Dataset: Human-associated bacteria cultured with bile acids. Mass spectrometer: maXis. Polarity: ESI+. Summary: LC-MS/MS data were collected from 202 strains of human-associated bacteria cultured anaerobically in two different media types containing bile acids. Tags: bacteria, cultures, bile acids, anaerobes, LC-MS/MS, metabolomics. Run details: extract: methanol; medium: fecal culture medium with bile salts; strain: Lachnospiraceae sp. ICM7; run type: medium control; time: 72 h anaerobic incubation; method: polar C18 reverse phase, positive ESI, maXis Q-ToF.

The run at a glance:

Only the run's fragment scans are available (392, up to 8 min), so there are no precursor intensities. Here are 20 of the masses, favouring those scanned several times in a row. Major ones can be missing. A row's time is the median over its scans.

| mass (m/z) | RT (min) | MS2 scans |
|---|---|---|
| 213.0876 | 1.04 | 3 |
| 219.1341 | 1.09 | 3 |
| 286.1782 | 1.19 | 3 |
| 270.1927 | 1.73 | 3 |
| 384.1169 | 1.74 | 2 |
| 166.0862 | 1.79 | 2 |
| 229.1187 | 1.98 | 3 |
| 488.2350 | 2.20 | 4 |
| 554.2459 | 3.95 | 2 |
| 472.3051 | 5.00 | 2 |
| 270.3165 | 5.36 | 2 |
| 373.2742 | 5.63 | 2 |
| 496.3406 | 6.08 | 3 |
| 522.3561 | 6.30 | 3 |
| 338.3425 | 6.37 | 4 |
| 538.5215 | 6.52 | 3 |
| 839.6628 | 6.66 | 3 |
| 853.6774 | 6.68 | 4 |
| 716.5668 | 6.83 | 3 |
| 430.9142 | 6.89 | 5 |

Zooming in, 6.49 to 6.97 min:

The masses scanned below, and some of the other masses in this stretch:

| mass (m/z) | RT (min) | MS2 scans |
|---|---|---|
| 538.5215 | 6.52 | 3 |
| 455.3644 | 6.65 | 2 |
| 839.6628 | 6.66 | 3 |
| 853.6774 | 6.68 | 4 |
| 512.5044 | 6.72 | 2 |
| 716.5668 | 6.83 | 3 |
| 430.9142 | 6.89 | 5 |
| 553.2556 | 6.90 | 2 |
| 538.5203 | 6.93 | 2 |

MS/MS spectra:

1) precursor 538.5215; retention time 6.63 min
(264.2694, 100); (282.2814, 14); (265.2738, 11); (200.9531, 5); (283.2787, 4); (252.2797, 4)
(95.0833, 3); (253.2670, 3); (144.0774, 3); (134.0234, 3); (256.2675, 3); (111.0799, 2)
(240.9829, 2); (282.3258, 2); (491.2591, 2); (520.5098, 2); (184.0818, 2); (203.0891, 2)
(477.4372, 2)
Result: ceramide; Cer 18:1;O2/16:0; C34H67NO3; [M+H]+.
Peak formulas, by exact mass: 264.2694 C18H34N+

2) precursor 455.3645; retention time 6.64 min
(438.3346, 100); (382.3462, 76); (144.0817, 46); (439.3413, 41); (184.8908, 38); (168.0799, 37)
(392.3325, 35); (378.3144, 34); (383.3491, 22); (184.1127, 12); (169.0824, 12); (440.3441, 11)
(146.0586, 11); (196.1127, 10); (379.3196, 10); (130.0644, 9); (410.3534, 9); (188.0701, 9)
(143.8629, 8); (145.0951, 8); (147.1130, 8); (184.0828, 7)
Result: C29H47N2O2+; most likely C29H46N2O2 as [M+H]+. No structure assigned.
Peak formulas, by exact mass: 438.3346 C29H44NO2+ | 392.3325 C28H42N+ | 382.3462 C27H44N+ | 378.3144 C27H40N+ | 196.1127 C14H14N+ | 188.0701 C11H10NO2+ | 184.1127 C13H14N+ | 168.0799 C12H10N+ | 147.1130 C6H15N2O2+ | 144.0817 C10H10N+ | 130.0644 C9H8N+
Possible structures for C29H46N2O2 [M+H]+ (probability): CCCCCCCCCCCCCCCCCC1NC(C(=O)O)Cc2c1[nH]c1ccccc21 (in silico) 0.20 | none of these 0.80

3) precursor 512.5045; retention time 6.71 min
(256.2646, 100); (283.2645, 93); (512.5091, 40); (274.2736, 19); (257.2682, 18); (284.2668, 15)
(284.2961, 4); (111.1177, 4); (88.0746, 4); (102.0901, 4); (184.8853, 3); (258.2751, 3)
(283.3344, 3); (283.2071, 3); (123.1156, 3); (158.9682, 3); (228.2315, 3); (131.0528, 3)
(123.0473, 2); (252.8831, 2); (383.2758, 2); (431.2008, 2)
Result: Ion formula C32H66NO3+; adduct and structure open.
Peak formulas, by exact mass: 512.5091 precursor | 284.2961 C18H38NO+ | 283.2645 C18H35O2+ | 274.2736 C16H36NO2+ | 256.2646 C16H34NO+ | 111.1177 C8H15+

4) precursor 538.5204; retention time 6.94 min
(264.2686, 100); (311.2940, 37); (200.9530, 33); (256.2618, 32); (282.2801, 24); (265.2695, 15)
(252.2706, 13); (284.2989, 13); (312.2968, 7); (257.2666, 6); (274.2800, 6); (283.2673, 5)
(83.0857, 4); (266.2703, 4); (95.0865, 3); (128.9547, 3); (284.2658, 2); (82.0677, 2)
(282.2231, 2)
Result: Level 3: Cer 18:1;O2/16:0 | C34H67NO3 | [M+H]+.
Peak formulas, by exact mass: 311.2940 C20H39O2+ | 282.2801 C18H36NO+ | 264.2686 C18H34N+ | 83.0857 C6H11+

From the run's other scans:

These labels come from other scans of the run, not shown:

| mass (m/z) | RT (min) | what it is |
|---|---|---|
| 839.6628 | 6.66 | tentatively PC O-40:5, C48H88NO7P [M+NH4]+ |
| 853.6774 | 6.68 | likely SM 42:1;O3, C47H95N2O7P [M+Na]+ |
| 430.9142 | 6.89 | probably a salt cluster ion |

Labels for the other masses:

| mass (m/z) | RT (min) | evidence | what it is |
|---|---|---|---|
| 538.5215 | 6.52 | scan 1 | Cer 18:1;O2/16:0, C34H67NO3 [M+H]+ |
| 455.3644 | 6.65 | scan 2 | probably C29H46N2O2 [M+H]+ |
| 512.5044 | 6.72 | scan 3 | C32H66NO3+ |
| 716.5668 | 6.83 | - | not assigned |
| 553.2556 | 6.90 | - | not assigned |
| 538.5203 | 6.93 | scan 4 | Cer 18:1;O2/16:0, C34H67NO3 [M+H]+ |